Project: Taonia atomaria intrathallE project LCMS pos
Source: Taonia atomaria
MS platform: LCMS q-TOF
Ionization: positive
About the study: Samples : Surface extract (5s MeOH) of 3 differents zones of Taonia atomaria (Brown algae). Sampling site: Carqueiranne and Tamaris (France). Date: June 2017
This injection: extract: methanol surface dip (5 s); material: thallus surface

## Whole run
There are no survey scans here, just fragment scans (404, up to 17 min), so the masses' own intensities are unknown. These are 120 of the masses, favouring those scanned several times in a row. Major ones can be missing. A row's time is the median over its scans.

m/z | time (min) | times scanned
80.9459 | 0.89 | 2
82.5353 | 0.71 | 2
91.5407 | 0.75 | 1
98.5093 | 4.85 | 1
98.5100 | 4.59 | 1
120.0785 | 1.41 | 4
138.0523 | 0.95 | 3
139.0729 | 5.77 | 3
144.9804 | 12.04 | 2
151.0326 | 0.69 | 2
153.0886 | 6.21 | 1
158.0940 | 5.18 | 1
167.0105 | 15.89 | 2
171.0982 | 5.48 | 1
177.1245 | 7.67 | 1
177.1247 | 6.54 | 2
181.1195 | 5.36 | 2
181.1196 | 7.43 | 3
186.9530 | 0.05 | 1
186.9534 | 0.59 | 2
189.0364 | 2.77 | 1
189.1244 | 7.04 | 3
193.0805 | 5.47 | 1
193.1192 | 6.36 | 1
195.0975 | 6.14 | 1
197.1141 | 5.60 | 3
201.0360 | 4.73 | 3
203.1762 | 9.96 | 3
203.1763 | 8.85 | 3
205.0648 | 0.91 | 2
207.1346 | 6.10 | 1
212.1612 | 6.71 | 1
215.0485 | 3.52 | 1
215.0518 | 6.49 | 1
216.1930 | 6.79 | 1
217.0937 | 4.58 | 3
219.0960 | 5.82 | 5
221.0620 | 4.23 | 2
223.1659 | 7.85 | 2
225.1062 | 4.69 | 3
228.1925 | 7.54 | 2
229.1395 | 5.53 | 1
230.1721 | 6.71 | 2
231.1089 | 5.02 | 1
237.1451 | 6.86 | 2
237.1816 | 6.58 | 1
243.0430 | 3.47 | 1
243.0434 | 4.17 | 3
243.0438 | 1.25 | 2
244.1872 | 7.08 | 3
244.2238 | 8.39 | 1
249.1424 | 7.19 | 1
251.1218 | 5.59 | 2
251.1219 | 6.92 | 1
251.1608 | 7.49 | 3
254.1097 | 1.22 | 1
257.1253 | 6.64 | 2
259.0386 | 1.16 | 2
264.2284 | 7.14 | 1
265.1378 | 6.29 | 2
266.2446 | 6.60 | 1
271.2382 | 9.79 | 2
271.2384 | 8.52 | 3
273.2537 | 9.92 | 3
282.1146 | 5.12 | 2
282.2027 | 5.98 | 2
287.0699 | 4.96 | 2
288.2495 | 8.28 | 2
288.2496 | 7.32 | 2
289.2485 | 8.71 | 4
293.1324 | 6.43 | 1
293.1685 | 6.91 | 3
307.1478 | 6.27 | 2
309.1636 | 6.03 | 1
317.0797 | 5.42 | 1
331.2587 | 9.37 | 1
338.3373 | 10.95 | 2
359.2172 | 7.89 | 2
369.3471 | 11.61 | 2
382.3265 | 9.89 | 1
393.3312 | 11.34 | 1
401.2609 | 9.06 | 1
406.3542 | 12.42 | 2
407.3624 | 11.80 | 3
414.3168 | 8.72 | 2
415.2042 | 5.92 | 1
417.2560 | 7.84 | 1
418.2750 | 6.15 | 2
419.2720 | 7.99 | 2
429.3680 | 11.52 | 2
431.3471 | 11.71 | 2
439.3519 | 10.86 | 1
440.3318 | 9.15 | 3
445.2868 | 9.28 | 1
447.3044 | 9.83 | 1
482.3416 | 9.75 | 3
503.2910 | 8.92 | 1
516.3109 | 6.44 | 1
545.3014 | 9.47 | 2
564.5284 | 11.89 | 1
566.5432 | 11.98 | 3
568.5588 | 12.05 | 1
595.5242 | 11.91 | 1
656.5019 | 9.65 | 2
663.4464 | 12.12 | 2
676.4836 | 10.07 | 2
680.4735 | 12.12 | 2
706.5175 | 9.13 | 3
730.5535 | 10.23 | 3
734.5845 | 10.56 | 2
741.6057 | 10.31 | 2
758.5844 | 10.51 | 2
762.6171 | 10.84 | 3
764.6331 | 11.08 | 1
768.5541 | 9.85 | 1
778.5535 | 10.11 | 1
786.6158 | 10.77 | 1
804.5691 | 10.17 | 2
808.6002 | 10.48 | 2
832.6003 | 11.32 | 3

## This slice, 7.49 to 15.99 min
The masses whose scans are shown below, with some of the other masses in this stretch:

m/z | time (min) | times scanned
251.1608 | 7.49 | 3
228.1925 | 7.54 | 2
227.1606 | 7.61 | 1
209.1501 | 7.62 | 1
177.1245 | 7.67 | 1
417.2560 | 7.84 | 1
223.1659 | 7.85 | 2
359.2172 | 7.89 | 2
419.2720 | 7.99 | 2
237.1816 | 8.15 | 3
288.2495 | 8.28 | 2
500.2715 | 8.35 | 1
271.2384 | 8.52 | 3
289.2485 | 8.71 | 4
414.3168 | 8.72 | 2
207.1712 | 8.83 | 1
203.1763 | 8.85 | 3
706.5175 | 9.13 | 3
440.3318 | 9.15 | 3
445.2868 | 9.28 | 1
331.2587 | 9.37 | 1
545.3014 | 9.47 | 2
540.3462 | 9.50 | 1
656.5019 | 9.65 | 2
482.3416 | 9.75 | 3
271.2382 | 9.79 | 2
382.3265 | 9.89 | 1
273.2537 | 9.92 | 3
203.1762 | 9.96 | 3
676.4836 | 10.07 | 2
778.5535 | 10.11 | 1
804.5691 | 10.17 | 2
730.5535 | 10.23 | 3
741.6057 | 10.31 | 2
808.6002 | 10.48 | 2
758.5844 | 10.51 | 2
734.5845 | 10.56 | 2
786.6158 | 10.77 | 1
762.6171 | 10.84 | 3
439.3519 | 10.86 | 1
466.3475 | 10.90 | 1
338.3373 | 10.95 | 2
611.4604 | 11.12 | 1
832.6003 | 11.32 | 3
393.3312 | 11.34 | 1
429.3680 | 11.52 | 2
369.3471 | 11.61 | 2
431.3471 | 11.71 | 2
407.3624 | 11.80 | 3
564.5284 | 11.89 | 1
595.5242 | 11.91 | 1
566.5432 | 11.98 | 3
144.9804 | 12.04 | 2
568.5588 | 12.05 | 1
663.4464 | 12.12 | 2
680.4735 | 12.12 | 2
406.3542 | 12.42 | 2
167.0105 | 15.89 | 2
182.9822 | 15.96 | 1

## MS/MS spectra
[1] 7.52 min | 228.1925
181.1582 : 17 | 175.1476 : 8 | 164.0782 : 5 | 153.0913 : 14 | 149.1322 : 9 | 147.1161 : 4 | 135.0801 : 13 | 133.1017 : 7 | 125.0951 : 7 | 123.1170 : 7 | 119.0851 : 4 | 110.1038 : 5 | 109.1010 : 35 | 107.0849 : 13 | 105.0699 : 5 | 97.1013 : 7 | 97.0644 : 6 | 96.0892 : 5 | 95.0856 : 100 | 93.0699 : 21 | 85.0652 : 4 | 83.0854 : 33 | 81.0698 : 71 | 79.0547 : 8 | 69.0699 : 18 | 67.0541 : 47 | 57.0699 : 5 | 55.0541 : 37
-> Ion formula C13H26NO2+; adduct and structure open.
Fragment ions: 181.1582 = C12H21O+ loss of CH5NO; 175.1476 = C13H19+ loss of 2 H2O + NH3; 149.1322 = C11H17+; 147.1161 = C11H15+; 123.1170 = C9H15+; 119.0851 = C9H11+; 109.1010 = C8H13+; 107.0849 = C8H11+; 105.0699 = C8H9+; 97.1013 = C7H13+; 97.0644 = C6H9O+; 95.0856 = C7H11+; 93.0699 = C7H9+; 85.0652 = C5H9O+; 83.0854 = C6H11+; 81.0698 = C6H9+; 79.0547 = C6H7+; 69.0699 = C5H9+; 67.0541 = C5H7+; 57.0699 = C4H9+; 55.0541 = C4H7+

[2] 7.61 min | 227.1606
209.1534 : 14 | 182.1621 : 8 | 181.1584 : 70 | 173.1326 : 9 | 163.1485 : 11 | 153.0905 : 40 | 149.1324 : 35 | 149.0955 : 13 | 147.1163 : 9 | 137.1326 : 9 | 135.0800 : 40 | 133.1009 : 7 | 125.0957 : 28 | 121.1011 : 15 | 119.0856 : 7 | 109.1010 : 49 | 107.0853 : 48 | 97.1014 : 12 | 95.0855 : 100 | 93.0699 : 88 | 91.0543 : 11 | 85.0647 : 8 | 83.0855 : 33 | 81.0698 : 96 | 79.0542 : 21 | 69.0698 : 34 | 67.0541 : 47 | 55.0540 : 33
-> Best ion formula, uncertain: C13H23O3+. Another ion of the same compound would help confirm this.
Fragment ions: 209.1534 = C13H21O2+ loss of H2O; 181.1584 = C12H21O+ loss of CH2O2; 173.1326 = C13H17+ loss of 3 H2O; 163.1485 = C12H19+ loss of CH2O2 + H2O; 153.0905 = C9H13O2+ loss of C4H10O; 149.1324 = C11H17+ loss of C2H6O3; 149.0955 = C10H13O+; 147.1163 = C11H15+; 137.1326 = C10H17+ loss of C3H6O3; 125.0957 = C8H13O+; 119.0856 = C9H11+; 109.1010 = C8H13+; 107.0853 = C8H11+; 97.1014 = C7H13+; 95.0855 = C7H11+; 93.0699 = C7H9+; 91.0543 = C7H7+; 85.0647 = C5H9O+; 83.0855 = C6H11+; 81.0698 = C6H9+; 79.0542 = C6H7+; 69.0698 = C5H9+; 67.0541 = C5H7+; 55.0540 = C4H7+

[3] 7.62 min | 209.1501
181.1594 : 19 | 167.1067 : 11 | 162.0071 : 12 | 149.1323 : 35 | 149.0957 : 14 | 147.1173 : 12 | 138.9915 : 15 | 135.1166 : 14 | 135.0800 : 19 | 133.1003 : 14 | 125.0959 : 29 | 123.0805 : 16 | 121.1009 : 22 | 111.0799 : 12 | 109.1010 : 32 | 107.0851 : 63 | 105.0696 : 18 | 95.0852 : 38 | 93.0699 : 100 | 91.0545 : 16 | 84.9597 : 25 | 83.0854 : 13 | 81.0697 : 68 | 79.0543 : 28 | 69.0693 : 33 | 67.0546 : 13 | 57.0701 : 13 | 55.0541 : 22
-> Ion formula C13H21O2+; adduct and structure open.
Fragment ions: 181.1594 = C12H21O+ loss of CO; 167.1067 = C10H15O2+ loss of C3H6; 149.1323 = C11H17+ loss of C2H4O2; 149.0957 = C10H13O+ loss of C3H8O; 147.1173 = C11H15+ loss of C2H6O2; 135.1166 = C10H15+ loss of C3H6O2; 135.0800 = C9H11O+ loss of C4H10O; 125.0959 = C8H13O+ loss of C5H8O; 123.0805 = C8H11O+ loss of C5H10O; 111.0799 = C7H11O+ loss of C6H10O; 109.1010 = C8H13+; 107.0851 = C8H11+; 105.0696 = C8H9+; 95.0852 = C7H11+; 93.0699 = C7H9+; 91.0545 = C7H7+; 83.0854 = C6H11+; 81.0697 = C6H9+; 79.0543 = C6H7+; 69.0693 = C5H9+; 67.0546 = C5H7+; 57.0701 = C4H9+; 55.0541 = C4H7+

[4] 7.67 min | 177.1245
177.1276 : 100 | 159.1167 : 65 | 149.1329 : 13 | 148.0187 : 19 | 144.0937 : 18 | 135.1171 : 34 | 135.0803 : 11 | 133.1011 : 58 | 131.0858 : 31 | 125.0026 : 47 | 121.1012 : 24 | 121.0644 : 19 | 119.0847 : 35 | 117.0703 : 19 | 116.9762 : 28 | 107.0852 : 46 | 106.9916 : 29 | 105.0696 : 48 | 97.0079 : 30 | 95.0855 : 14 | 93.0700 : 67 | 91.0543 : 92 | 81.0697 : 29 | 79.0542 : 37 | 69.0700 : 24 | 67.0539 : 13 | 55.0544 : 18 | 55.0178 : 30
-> Ion formula C12H17O+; adduct and structure open.
Fragment ions: 177.1276 = C12H17O+ (precursor); 159.1167 = C12H15+ loss of H2O; 149.1329 = C11H17+ loss of CO; 144.0937 = C11H12+•; 135.1171 = C10H15+ loss of C2H2O; 135.0803 = C9H11O+ loss of C3H6; 131.0858 = C10H11+ loss of C2H6O; 121.0644 = C8H9O+ loss of C4H8; 119.0847 = C9H11+ loss of C3H6O; 117.0703 = C9H9+ loss of C3H8O; 107.0852 = C8H11+ loss of C4H6O; 105.0696 = C8H9+ loss of C4H8O; 95.0855 = C7H11+ loss of C5H6O; 93.0700 = C7H9+ loss of C5H8O; 91.0543 = C7H7+ loss of C5H10O; 81.0697 = C6H9+ loss of C6H8O; 79.0542 = C6H7+ loss of C6H10O; 69.0700 = C5H9+; 67.0539 = C5H7+; 55.0544 = C4H7+; 55.0178 = C3H3O+

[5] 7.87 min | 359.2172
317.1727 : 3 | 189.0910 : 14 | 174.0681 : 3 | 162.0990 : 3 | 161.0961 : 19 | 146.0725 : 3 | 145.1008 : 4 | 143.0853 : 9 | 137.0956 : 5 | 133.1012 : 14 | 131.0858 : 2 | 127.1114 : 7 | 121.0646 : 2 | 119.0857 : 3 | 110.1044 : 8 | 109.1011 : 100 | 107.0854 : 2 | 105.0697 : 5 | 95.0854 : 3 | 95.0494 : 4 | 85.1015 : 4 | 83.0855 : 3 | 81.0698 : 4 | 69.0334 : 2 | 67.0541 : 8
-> C22H31O4+; most likely C22H30O4 as [M+H]+. No structure assigned.
Fragment ions: 189.0910 = C12H13O2+; 161.0961 = C11H13O+; 143.0853 = C11H11+; 137.0956 = C9H13O+; 127.1114 = C8H15O+; 109.1011 = C8H13+; 105.0697 = C8H9+; 85.1015 = C6H13+; 67.0541 = C5H7+

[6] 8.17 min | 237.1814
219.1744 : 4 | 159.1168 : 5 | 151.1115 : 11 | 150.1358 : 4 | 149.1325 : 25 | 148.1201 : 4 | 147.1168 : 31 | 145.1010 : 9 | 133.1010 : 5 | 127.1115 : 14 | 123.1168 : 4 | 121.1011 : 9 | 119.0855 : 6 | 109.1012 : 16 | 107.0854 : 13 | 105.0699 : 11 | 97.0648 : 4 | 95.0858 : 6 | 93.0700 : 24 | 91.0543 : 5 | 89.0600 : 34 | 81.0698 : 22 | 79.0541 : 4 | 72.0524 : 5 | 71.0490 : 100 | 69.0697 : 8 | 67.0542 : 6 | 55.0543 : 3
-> Ion formula C15H25O2+; adduct and structure open.
Fragment ions: 219.1744 = C15H23O+ loss of H2O; 159.1168 = C12H15+; 151.1115 = C10H15O+ loss of C5H10O; 149.1325 = C11H17+ loss of C4H8O2; 147.1168 = C11H15+ loss of C4H10O2; 127.1115 = C8H15O+; 119.0855 = C9H11+; 109.1012 = C8H13+; 107.0854 = C8H11+; 105.0699 = C8H9+; 95.0858 = C7H11+; 93.0700 = C7H9+; 91.0543 = C7H7+; 81.0698 = C6H9+; 79.0541 = C6H7+; 71.0490 = C4H7O+; 69.0697 = C5H9+; 67.0542 = C5H7+

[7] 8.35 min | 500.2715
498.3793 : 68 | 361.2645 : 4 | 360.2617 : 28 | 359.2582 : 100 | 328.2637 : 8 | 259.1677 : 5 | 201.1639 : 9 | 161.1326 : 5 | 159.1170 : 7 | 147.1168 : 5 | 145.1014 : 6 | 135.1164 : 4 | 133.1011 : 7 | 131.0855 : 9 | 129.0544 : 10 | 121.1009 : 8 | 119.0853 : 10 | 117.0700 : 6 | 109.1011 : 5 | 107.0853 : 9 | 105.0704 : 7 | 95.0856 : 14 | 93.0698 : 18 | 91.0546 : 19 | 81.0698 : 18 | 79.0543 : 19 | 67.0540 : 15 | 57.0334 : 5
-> Ion formula C25H43NO7P+; adduct and structure open. Likely class: Glycerophospholipids.
Fragment ions: 359.2582 = C23H35O3+; 328.2637 = C22H34NO+; 201.1639 = C15H21+; 161.1326 = C12H17+; 159.1170 = C12H15+; 147.1168 = C11H15+; 145.1014 = C11H13+; 135.1164 = C10H15+; 131.0855 = C10H11+; 129.0544 = C6H9O3+; 119.0853 = C9H11+; 117.0700 = C9H9+; 109.1011 = C8H13+; 107.0853 = C8H11+; 105.0704 = C8H9+; 95.0856 = C7H11+; 93.0698 = C7H9+; 91.0546 = C7H7+; 81.0698 = C6H9+; 79.0543 = C6H7+; 67.0540 = C5H7+; 57.0334 = C3H5O+

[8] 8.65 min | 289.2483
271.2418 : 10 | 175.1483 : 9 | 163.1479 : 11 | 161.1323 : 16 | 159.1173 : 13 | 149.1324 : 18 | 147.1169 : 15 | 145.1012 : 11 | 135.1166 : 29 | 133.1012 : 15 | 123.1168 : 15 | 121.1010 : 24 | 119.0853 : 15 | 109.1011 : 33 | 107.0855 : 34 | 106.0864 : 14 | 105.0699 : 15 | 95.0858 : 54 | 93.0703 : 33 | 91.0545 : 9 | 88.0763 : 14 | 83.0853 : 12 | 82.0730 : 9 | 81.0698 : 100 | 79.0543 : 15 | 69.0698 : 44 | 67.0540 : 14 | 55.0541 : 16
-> Ion formula C20H33O+; adduct and structure open.
Fragment ions: 271.2418 = C20H31+ loss of H2O; 175.1483 = C13H19+; 163.1479 = C12H19+; 161.1323 = C12H17+; 159.1173 = C12H15+; 149.1324 = C11H17+; 147.1169 = C11H15+; 145.1012 = C11H13+; 135.1166 = C10H15+; 123.1168 = C9H15+; 119.0853 = C9H11+; 109.1011 = C8H13+; 107.0855 = C8H11+; 105.0699 = C8H9+; 95.0858 = C7H11+; 93.0703 = C7H9+; 91.0545 = C7H7+; 83.0853 = C6H11+; 81.0698 = C6H9+; 79.0543 = C6H7+; 69.0698 = C5H9+; 67.0540 = C5H7+; 55.0541 = C4H7+

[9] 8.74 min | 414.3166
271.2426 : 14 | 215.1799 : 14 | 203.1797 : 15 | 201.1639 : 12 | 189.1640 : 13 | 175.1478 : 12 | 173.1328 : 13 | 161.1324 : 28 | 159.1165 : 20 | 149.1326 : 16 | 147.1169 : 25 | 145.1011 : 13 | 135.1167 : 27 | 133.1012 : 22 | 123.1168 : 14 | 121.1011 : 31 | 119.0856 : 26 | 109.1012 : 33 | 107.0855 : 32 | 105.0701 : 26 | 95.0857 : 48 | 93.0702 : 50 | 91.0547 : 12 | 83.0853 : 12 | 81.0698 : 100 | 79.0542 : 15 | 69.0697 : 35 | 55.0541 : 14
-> C23H44NO5+; most likely C23H40O5 as [M+NH4]+. No structure assigned. Likely class: Prenol lipids.
Fragment ions: 271.2426 = C20H31+; 215.1799 = C16H23+; 203.1797 = C15H23+; 201.1639 = C15H21+; 189.1640 = C14H21+; 175.1478 = C13H19+; 173.1328 = C13H17+; 161.1324 = C12H17+; 159.1165 = C12H15+; 149.1326 = C11H17+; 147.1169 = C11H15+; 145.1011 = C11H13+; 135.1167 = C10H15+; 123.1168 = C9H15+; 119.0856 = C9H11+; 109.1012 = C8H13+; 107.0855 = C8H11+; 105.0701 = C8H9+; 95.0857 = C7H11+; 93.0702 = C7H9+; 91.0547 = C7H7+; 83.0853 = C6H11+; 81.0698 = C6H9+; 79.0542 = C6H7+; 69.0697 = C5H9+; 55.0541 = C4H7+

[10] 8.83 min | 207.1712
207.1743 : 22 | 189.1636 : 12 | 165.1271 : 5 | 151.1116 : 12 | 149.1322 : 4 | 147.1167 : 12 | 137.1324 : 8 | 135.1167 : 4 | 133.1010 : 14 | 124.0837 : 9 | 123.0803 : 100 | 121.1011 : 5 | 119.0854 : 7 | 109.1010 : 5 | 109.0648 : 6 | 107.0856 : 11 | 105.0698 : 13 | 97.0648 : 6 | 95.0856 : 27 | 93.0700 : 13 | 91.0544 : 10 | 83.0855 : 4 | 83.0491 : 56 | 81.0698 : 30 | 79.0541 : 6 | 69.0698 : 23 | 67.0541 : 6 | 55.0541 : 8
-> Ion formula C14H23O+; adduct and structure open.
Fragment ions: 207.1743 = C14H23O+ (precursor); 189.1636 = C14H21+ loss of H2O; 165.1271 = C11H17O+ loss of C3H6; 151.1116 = C10H15O+ loss of C4H8; 149.1322 = C11H17+ loss of C3H6O; 147.1167 = C11H15+ loss of C3H8O; 137.1324 = C10H17+ loss of C4H6O; 123.0803 = C8H11O+ loss of C6H12; 119.0854 = C9H11+ loss of C5H12O; 109.1010 = C8H13+ loss of C6H10O; 109.0648 = C7H9O+ loss of C7H14; 107.0856 = C8H11+; 105.0698 = C8H9+; 97.0648 = C6H9O+; 95.0856 = C7H11+; 93.0700 = C7H9+; 91.0544 = C7H7+; 83.0491 = C5H7O+; 81.0698 = C6H9+; 79.0541 = C6H7+; 69.0698 = C5H9+; 67.0541 = C5H7+; 55.0541 = C4H7+

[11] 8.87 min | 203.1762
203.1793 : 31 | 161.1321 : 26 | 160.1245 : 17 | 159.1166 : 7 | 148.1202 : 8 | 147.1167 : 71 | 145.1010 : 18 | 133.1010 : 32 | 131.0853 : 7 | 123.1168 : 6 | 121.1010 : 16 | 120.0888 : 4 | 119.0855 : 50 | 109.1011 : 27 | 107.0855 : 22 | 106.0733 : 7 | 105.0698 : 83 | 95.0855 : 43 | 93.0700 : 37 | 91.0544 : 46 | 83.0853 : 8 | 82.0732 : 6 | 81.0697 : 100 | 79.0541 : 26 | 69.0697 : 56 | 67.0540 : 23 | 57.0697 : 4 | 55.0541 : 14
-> Ion formula C15H23+; adduct and structure open.
Fragment ions: 203.1793 = C15H23+ (precursor); 161.1321 = C12H17+ loss of C3H6; 160.1245 = C12H16+•; 159.1166 = C12H15+ loss of C3H8; 147.1167 = C11H15+ loss of C4H8; 145.1010 = C11H13+ loss of C4H10; 131.0853 = C10H11+ loss of C5H12; 123.1168 = C9H15+ loss of C6H8; 119.0855 = C9H11+ loss of C6H12; 109.1011 = C8H13+ loss of C7H10; 107.0855 = C8H11+ loss of C7H12; 105.0698 = C8H9+ loss of C7H14; 95.0855 = C7H11+; 93.0700 = C7H9+; 91.0544 = C7H7+; 83.0853 = C6H11+; 81.0697 = C6H9+; 79.0541 = C6H7+; 69.0697 = C5H9+; 67.0540 = C5H7+; 57.0697 = C4H9+; 55.0541 = C4H7+

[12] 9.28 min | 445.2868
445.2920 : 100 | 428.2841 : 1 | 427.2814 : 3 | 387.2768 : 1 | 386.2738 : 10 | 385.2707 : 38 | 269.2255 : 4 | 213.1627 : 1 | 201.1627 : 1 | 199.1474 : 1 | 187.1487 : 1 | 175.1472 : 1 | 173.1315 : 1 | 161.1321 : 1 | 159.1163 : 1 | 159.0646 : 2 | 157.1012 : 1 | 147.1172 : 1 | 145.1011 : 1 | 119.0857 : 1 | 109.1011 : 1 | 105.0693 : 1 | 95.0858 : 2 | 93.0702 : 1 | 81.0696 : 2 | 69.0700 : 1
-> C25H42NaO5+; most likely C25H42O5 as [M+Na]+. No structure assigned.
Fragment ions: 445.2920 = C25H42NaO5+ (precursor); 427.2814 = C25H40NaO4+ loss of H2O; 385.2707 = C23H38NaO3+ loss of C2H4O2; 269.2255 = C20H29+; 159.0646 = C7H11O4+; 81.0696 = C6H9+

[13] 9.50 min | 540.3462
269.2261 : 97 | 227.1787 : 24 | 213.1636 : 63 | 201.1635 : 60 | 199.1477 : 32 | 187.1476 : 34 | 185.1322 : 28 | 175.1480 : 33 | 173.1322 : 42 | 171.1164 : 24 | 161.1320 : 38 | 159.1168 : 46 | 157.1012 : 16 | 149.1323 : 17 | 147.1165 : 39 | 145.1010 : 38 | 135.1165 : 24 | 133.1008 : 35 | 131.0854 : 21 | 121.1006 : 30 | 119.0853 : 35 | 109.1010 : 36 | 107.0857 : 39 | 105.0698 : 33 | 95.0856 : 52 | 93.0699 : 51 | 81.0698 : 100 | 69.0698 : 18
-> C29H50NO8+; most likely C29H46O8 as [M+NH4]+. No structure assigned. Likely class: Prenol lipids.
Fragment ions: 269.2261 = C20H29+; 227.1787 = C17H23+; 213.1636 = C16H21+; 201.1635 = C15H21+; 199.1477 = C15H19+; 187.1476 = C14H19+; 185.1322 = C14H17+; 175.1480 = C13H19+; 173.1322 = C13H17+; 171.1164 = C13H15+; 161.1320 = C12H17+; 159.1168 = C12H15+; 157.1012 = C12H13+; 149.1323 = C11H17+; 147.1165 = C11H15+; 145.1010 = C11H13+; 135.1165 = C10H15+; 131.0854 = C10H11+; 119.0853 = C9H11+; 109.1010 = C8H13+; 107.0857 = C8H11+; 105.0698 = C8H9+; 95.0856 = C7H11+; 93.0699 = C7H9+; 81.0698 = C6H9+; 69.0698 = C5H9+

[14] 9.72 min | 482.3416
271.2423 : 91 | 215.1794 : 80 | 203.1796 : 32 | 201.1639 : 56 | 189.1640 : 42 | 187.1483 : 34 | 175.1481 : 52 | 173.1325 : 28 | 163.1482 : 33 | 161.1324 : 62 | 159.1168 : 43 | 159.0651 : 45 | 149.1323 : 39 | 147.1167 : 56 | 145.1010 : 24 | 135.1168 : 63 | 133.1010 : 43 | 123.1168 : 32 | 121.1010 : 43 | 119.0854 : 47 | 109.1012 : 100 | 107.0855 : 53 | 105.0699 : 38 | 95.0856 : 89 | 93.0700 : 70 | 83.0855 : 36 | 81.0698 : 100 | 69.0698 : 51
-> C27H48NO6+; most likely C27H44O6 as [M+NH4]+. No structure assigned. Likely class: Prenol lipids.
Fragment ions: 271.2423 = C20H31+; 215.1794 = C16H23+; 203.1796 = C15H23+; 201.1639 = C15H21+; 189.1640 = C14H21+; 187.1483 = C14H19+; 175.1481 = C13H19+; 173.1325 = C13H17+; 163.1482 = C12H19+; 161.1324 = C12H17+; 159.1168 = C12H15+; 159.0651 = C7H11O4+; 149.1323 = C11H17+; 147.1167 = C11H15+; 145.1010 = C11H13+; 135.1168 = C10H15+; 123.1168 = C9H15+; 119.0854 = C9H11+; 109.1012 = C8H13+; 107.0855 = C8H11+; 105.0699 = C8H9+; 95.0856 = C7H11+; 93.0700 = C7H9+; 83.0855 = C6H11+; 81.0698 = C6H9+; 69.0698 = C5H9+

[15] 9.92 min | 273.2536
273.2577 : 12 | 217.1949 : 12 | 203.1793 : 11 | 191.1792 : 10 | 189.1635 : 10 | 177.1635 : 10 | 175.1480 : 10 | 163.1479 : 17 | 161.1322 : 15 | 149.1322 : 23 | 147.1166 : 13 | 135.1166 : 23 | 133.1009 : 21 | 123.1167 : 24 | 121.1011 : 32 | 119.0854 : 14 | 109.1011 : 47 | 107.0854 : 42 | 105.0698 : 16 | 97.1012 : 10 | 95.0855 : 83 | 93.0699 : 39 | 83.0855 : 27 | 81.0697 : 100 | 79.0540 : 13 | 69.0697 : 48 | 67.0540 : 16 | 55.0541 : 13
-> Ion formula C20H33+; adduct and structure open.
Fragment ions: 273.2577 = C20H33+ (precursor); 217.1949 = C16H25+ loss of C4H8; 203.1793 = C15H23+ loss of C5H10; 191.1792 = C14H23+ loss of C6H10; 189.1635 = C14H21+ loss of C6H12; 177.1635 = C13H21+ loss of C7H12; 175.1480 = C13H19+ loss of C7H14; 163.1479 = C12H19+; 161.1322 = C12H17+; 149.1322 = C11H17+; 147.1166 = C11H15+; 135.1166 = C10H15+; 123.1167 = C9H15+; 119.0854 = C9H11+; 109.1011 = C8H13+; 107.0854 = C8H11+; 105.0698 = C8H9+; 97.1012 = C7H13+; 95.0855 = C7H11+; 93.0699 = C7H9+; 83.0855 = C6H11+; 81.0697 = C6H9+; 79.0540 = C6H7+; 69.0697 = C5H9+; 67.0540 = C5H7+; 55.0541 = C4H7+

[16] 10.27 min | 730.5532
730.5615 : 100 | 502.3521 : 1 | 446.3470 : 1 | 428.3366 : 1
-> Best ion formula, uncertain: C44H76NO7+.
Fragment ions: 730.5615 = C44H76NO7+ (precursor); 502.3521 = C30H48NO5+; 446.3470 = C24H48NO6+; 428.3366 = C24H46NO5+

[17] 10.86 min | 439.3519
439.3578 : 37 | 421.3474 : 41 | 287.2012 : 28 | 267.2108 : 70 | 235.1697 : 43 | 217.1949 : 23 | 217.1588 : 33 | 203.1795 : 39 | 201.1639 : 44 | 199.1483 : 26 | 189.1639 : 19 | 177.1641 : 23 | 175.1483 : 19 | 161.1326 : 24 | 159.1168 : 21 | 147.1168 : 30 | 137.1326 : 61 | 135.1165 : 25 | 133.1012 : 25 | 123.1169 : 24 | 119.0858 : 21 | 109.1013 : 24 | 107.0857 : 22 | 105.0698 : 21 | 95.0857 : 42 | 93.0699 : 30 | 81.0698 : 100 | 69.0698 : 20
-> Best ion formula, uncertain: C30H47O2+.
Fragment ions: 439.3578 = C30H47O2+ (precursor); 421.3474 = C30H45O+ loss of H2O; 287.2012 = C19H27O2+; 267.2108 = C20H27+; 235.1697 = C15H23O2+; 217.1949 = C16H25+; 217.1588 = C15H21O+; 203.1795 = C15H23+; 201.1639 = C15H21+; 199.1483 = C15H19+; 189.1639 = C14H21+; 177.1641 = C13H21+; 175.1483 = C13H19+; 161.1326 = C12H17+; 159.1168 = C12H15+; 147.1168 = C11H15+; 137.1326 = C10H17+; 135.1165 = C10H15+; 123.1169 = C9H15+; 119.0858 = C9H11+; 109.1013 = C8H13+; 107.0857 = C8H11+; 105.0698 = C8H9+; 95.0857 = C7H11+; 93.0699 = C7H9+; 81.0698 = C6H9+; 69.0698 = C5H9+

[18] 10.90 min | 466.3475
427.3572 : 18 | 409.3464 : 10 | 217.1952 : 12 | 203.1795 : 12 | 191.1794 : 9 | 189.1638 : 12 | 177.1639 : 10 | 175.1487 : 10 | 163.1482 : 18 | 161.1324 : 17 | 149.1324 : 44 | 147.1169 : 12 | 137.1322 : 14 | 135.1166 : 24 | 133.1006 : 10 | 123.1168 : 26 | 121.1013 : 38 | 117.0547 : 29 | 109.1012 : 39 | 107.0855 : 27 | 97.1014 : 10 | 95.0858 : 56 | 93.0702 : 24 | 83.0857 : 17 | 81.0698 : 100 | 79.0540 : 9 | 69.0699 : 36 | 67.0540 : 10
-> C27H48NO5+; most likely C27H44O5 as [M+NH4]+. No structure assigned. Likely class: Prenol lipids.
Candidates for C27H44O5 [M+NH4]+, with the chance of each: CC(=O)OCC(COCC=C(C)CCC=C(C)CCC=C(C)CCC=C(C)C)OC(C)=O, p=36%; something else, p=64%
Fragment ions: 217.1952 = C16H25+; 203.1795 = C15H23+; 191.1794 = C14H23+; 189.1638 = C14H21+; 177.1639 = C13H21+; 175.1487 = C13H19+; 163.1482 = C12H19+; 161.1324 = C12H17+; 149.1324 = C11H17+; 147.1169 = C11H15+; 137.1322 = C10H17+; 135.1166 = C10H15+; 123.1168 = C9H15+; 117.0547 = C5H9O3+; 109.1012 = C8H13+; 107.0855 = C8H11+; 97.1014 = C7H13+; 95.0858 = C7H11+; 93.0702 = C7H9+; 83.0857 = C6H11+; 81.0698 = C6H9+; 79.0540 = C6H7+; 69.0699 = C5H9+; 67.0540 = C5H7+

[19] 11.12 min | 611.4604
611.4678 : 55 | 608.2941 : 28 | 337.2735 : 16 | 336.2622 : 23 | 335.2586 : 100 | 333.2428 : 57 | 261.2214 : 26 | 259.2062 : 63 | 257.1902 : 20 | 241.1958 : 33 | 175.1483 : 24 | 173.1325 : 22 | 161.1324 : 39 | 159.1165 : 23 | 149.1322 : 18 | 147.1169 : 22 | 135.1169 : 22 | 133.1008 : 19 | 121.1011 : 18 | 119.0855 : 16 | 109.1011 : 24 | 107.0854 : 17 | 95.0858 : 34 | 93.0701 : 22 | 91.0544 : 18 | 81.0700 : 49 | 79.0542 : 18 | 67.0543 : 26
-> Ion formula C39H63O5+; adduct and structure open.
Fragment ions: 611.4678 = C39H63O5+ (precursor); 337.2735 = C21H37O3+; 335.2586 = C21H35O3+; 333.2428 = C21H33O3+; 261.2214 = C18H29O+; 259.2062 = C18H27O+; 257.1902 = C18H25O+; 241.1958 = C18H25+; 175.1483 = C13H19+; 173.1325 = C13H17+; 161.1324 = C12H17+; 159.1165 = C12H15+; 149.1322 = C11H17+; 147.1169 = C11H15+; 135.1169 = C10H15+; 119.0855 = C9H11+; 109.1011 = C8H13+; 107.0854 = C8H11+; 95.0858 = C7H11+; 93.0701 = C7H9+; 91.0544 = C7H7+; 81.0700 = C6H9+; 79.0542 = C6H7+; 67.0543 = C5H7+

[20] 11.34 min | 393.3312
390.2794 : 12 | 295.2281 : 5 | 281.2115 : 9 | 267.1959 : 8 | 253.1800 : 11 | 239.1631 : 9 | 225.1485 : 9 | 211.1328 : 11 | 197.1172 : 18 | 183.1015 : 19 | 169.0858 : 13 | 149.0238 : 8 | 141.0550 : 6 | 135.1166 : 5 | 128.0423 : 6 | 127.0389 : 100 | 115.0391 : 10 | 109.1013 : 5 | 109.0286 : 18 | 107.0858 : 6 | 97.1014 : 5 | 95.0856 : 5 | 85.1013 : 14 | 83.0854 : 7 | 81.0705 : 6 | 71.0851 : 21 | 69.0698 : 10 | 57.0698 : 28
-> Ion formula C25H45O3+; adduct and structure open.
Fragment ions: 281.2115 = C17H29O3+; 267.1959 = C16H27O3+; 253.1800 = C15H25O3+; 225.1485 = C13H21O3+; 211.1328 = C12H19O3+; 197.1172 = C11H17O3+; 183.1015 = C10H15O3+; 169.0858 = C9H13O3+; 141.0550 = C7H9O3+; 135.1166 = C10H15+; 127.0389 = C6H7O3+; 115.0391 = C5H7O3+; 109.1013 = C8H13+; 109.0286 = C6H5O2+; 107.0858 = C8H11+; 97.1014 = C7H13+; 95.0856 = C7H11+; 85.1013 = C6H13+; 83.0854 = C6H11+; 81.0705 = C6H9+; 71.0851 = C5H11+; 69.0698 = C5H9+; 57.0698 = C4H9+

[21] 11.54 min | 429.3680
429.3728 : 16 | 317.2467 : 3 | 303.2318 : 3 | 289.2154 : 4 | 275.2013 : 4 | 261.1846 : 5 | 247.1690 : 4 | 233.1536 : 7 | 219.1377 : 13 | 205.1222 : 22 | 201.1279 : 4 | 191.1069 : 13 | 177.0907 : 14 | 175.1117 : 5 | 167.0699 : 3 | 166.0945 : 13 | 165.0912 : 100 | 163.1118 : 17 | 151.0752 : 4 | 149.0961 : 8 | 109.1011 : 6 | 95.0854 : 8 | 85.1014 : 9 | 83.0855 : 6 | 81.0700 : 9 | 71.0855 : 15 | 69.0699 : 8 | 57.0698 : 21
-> Ion formula C29H49O2+; adduct and structure open. Likely class: Prenol lipids.
Candidates, with the chance of each: Cc1c(C)c2c(c(C)c1O)C=CC(C)(CCCC(C)CCCC(C)CCCC(C)C)O2 as [M+H]+, p=12%; Tocopherylquinone, CC1=C(C)C(=O)C(CCC(C)(O)CCCC(C)CCCC(C)CCCC(C)C)=C(C)C1=O as [M+H-H2O]+, p=9%; Cc1c(C)c2c(c(C)c1O)CCC(C)(CCCC(C)CCCC(C)CCCC(C)(C)O)O2 as [M+H-H2O]+, p=4%; 13-hydroxy-alpha-tocopherol, Cc1c(C)c2c(c(C)c1O)CCC(C)(CCCC(C)CCCC(C)CCCC(C)CO)O2 as [M+H-H2O]+, p=3%; something else, p=72%
Fragment ions: 429.3728 = C29H49O2+ (precursor); 289.2154 = C19H29O2+; 261.1846 = C17H25O2+; 233.1536 = C15H21O2+; 219.1377 = C14H19O2+; 205.1222 = C13H17O2+; 201.1279 = C14H17O+; 191.1069 = C12H15O2+; 177.0907 = C11H13O2+; 175.1117 = C12H15O+; 165.0912 = C10H13O2+; 163.1118 = C11H15O+; 151.0752 = C9H11O2+; 149.0961 = C10H13O+; 109.1011 = C8H13+; 95.0854 = C7H11+; 85.1014 = C6H13+; 83.0855 = C6H11+; 81.0700 = C6H9+; 71.0855 = C5H11+; 69.0699 = C5H9+; 57.0698 = C4H9+

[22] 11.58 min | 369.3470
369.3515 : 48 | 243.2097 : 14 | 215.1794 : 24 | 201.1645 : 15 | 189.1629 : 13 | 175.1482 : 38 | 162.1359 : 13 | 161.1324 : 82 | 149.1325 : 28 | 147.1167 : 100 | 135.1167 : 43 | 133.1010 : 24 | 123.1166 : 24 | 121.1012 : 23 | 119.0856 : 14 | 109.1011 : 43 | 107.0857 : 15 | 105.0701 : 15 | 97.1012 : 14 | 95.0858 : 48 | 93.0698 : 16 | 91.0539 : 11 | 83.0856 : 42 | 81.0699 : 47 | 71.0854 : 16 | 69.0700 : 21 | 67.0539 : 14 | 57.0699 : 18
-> Ion formula C27H45+; adduct and structure open. Likely class: Steroids and steroid derivatives.
Candidates, with the chance of each: Cholestan-3-One, CC(C)CCCC(C)C1CCC2C3CCC4CC(=O)CCC4(C)C3CCC12C as [M+H-H2O]+, p=18%; 5-beta-cholestan-3-beta,6-beta-diol, CC(C)CCCC(C)C1CCC2C3CC(O)C4CC(O)CCC4(C)C3CCC12C as [M+H-2H2O]+, p=7%; 5beta-cholestane-3alpha,7alpha-diol, CC(C)CCCC(C)C1CCC2C3C(O)CC4CC(O)CCC4(C)C3CCC12C as [M+H-2H2O]+, p=6%; 5alpha-Hydroxycholesterol, CC(C)CCCC(C)C1CCC2C3CCC4(O)CC(O)CCC4(C)C3CCC12C as [M+H-2H2O]+, p=6%; CC(C)CCCC(C)C1CCC2C3CCC4CC(O)CC(O)C4(C)C3CCC12C as [M+H-2H2O]+, p=5%; something else, p=58%
Fragment ions: 369.3515 = C27H45+ (precursor); 215.1794 = C16H23+; 201.1645 = C15H21+; 189.1629 = C14H21+; 175.1482 = C13H19+; 161.1324 = C12H17+; 149.1325 = C11H17+; 147.1167 = C11H15+; 135.1167 = C10H15+; 123.1166 = C9H15+; 119.0856 = C9H11+; 109.1011 = C8H13+; 107.0857 = C8H11+; 105.0701 = C8H9+; 97.1012 = C7H13+; 95.0858 = C7H11+; 93.0698 = C7H9+; 91.0539 = C7H7+; 83.0856 = C6H11+; 81.0699 = C6H9+; 71.0854 = C5H11+; 69.0700 = C5H9+; 67.0539 = C5H7+; 57.0699 = C4H9+

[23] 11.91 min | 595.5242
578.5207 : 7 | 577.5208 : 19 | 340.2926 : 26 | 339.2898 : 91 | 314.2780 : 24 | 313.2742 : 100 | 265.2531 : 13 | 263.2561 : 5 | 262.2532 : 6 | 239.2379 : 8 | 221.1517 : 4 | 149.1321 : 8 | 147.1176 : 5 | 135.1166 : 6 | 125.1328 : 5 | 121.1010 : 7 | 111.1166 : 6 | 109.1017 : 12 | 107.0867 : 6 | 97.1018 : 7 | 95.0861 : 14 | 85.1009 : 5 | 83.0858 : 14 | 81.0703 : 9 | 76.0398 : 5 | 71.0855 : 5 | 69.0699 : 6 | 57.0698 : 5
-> Best ion formula, uncertain: C37H71O5+.
Fragment ions: 577.5208 = C37H69O4+ loss of H2O; 339.2898 = C21H39O3+; 313.2742 = C19H37O3+; 265.2531 = C18H33O+; 239.2379 = C16H31O+; 149.1321 = C11H17+; 147.1176 = C11H15+; 135.1166 = C10H15+; 125.1328 = C9H17+; 111.1166 = C8H15+; 109.1017 = C8H13+; 97.1018 = C7H13+; 95.0861 = C7H11+; 85.1009 = C6H13+; 83.0858 = C6H11+; 81.0703 = C6H9+; 71.0855 = C5H11+; 69.0699 = C5H9+; 57.0698 = C4H9+

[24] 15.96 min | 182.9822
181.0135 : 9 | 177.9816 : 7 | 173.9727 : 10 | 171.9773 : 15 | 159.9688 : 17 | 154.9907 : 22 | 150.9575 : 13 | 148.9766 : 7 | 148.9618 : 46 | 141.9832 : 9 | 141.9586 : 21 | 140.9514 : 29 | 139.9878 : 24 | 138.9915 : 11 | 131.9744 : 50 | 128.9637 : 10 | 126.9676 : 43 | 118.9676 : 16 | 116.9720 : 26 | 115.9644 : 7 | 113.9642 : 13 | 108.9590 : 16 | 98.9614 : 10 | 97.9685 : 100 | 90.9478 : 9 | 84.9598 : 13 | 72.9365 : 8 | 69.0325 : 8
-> Reads as inorganic or metal-containing ion.

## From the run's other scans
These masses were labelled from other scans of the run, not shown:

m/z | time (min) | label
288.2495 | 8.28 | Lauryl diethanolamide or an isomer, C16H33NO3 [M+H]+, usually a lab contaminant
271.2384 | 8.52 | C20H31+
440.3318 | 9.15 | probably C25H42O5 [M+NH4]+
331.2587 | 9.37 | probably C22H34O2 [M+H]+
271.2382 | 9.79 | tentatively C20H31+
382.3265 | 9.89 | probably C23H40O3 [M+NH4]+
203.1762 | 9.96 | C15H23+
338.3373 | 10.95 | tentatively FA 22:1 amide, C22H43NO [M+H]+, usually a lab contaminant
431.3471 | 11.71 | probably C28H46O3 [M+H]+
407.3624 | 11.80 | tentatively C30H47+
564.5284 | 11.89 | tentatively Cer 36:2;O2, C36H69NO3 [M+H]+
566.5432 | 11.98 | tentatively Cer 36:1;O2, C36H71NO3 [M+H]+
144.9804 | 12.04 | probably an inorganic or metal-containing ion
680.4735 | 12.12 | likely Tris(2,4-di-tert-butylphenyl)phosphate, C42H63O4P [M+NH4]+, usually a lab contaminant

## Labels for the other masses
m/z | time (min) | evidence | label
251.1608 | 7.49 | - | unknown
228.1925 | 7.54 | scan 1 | C13H26NO2+
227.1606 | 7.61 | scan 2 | tentatively C13H23O3+
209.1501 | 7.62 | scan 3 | C13H21O2+
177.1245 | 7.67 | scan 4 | C12H17O+
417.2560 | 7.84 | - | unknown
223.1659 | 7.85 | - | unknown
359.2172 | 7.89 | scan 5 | probably C22H30O4 [M+H]+
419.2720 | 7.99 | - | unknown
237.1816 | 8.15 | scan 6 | C15H25O2+
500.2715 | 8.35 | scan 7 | C25H43NO7P+
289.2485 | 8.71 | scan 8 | C20H33O+
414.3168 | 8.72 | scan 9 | probably C23H40O5 [M+NH4]+
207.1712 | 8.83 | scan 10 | C14H23O+
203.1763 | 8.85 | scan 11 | C15H23+
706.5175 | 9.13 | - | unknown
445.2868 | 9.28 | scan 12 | probably C25H42O5 [M+Na]+
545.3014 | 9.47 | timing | probably [M+Na]+ of the molecule that gives 540.3462 (C29H46O8)
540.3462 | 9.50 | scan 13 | probably C29H46O8 [M+NH4]+
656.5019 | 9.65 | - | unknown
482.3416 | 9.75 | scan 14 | probably C27H44O6 [M+NH4]+
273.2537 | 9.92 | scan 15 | C20H33+
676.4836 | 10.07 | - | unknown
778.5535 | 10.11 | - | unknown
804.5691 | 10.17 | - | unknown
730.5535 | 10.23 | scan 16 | tentatively C44H76NO7+
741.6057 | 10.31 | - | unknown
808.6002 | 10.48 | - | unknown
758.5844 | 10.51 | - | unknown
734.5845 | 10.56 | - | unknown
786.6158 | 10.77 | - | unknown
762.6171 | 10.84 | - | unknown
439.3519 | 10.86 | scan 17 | tentatively C30H47O2+
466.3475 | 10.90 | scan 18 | probably C27H44O5 [M+NH4]+
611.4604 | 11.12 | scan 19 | C39H63O5+
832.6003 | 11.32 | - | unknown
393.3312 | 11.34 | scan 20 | C25H45O3+
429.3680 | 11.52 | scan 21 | C29H49O2+
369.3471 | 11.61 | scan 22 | C27H45+
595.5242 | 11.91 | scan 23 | tentatively C37H71O5+
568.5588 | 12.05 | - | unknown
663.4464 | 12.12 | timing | probably [M+H]+ of the molecule that gives 680.4735 (likely Tris(2,4-di-tert-butylphenyl)phosphate), usually a lab contaminant
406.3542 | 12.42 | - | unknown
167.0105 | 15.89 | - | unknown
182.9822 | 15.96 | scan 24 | probably an inorganic or metal-containing ion

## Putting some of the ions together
- At 9.50 min, 2 masses probably come from one molecule, C29H46O8: 540.3462 [M+NH4]+ and 545.3014 [M+Na]+.
- At 12.12 min, 2 masses probably come from one molecule, likely Tris(2,4-di-tert-butylphenyl)phosphate (C42H63O4P), usually a lab contaminant: 680.4735 [M+NH4]+ and 663.4464 [M+H]+.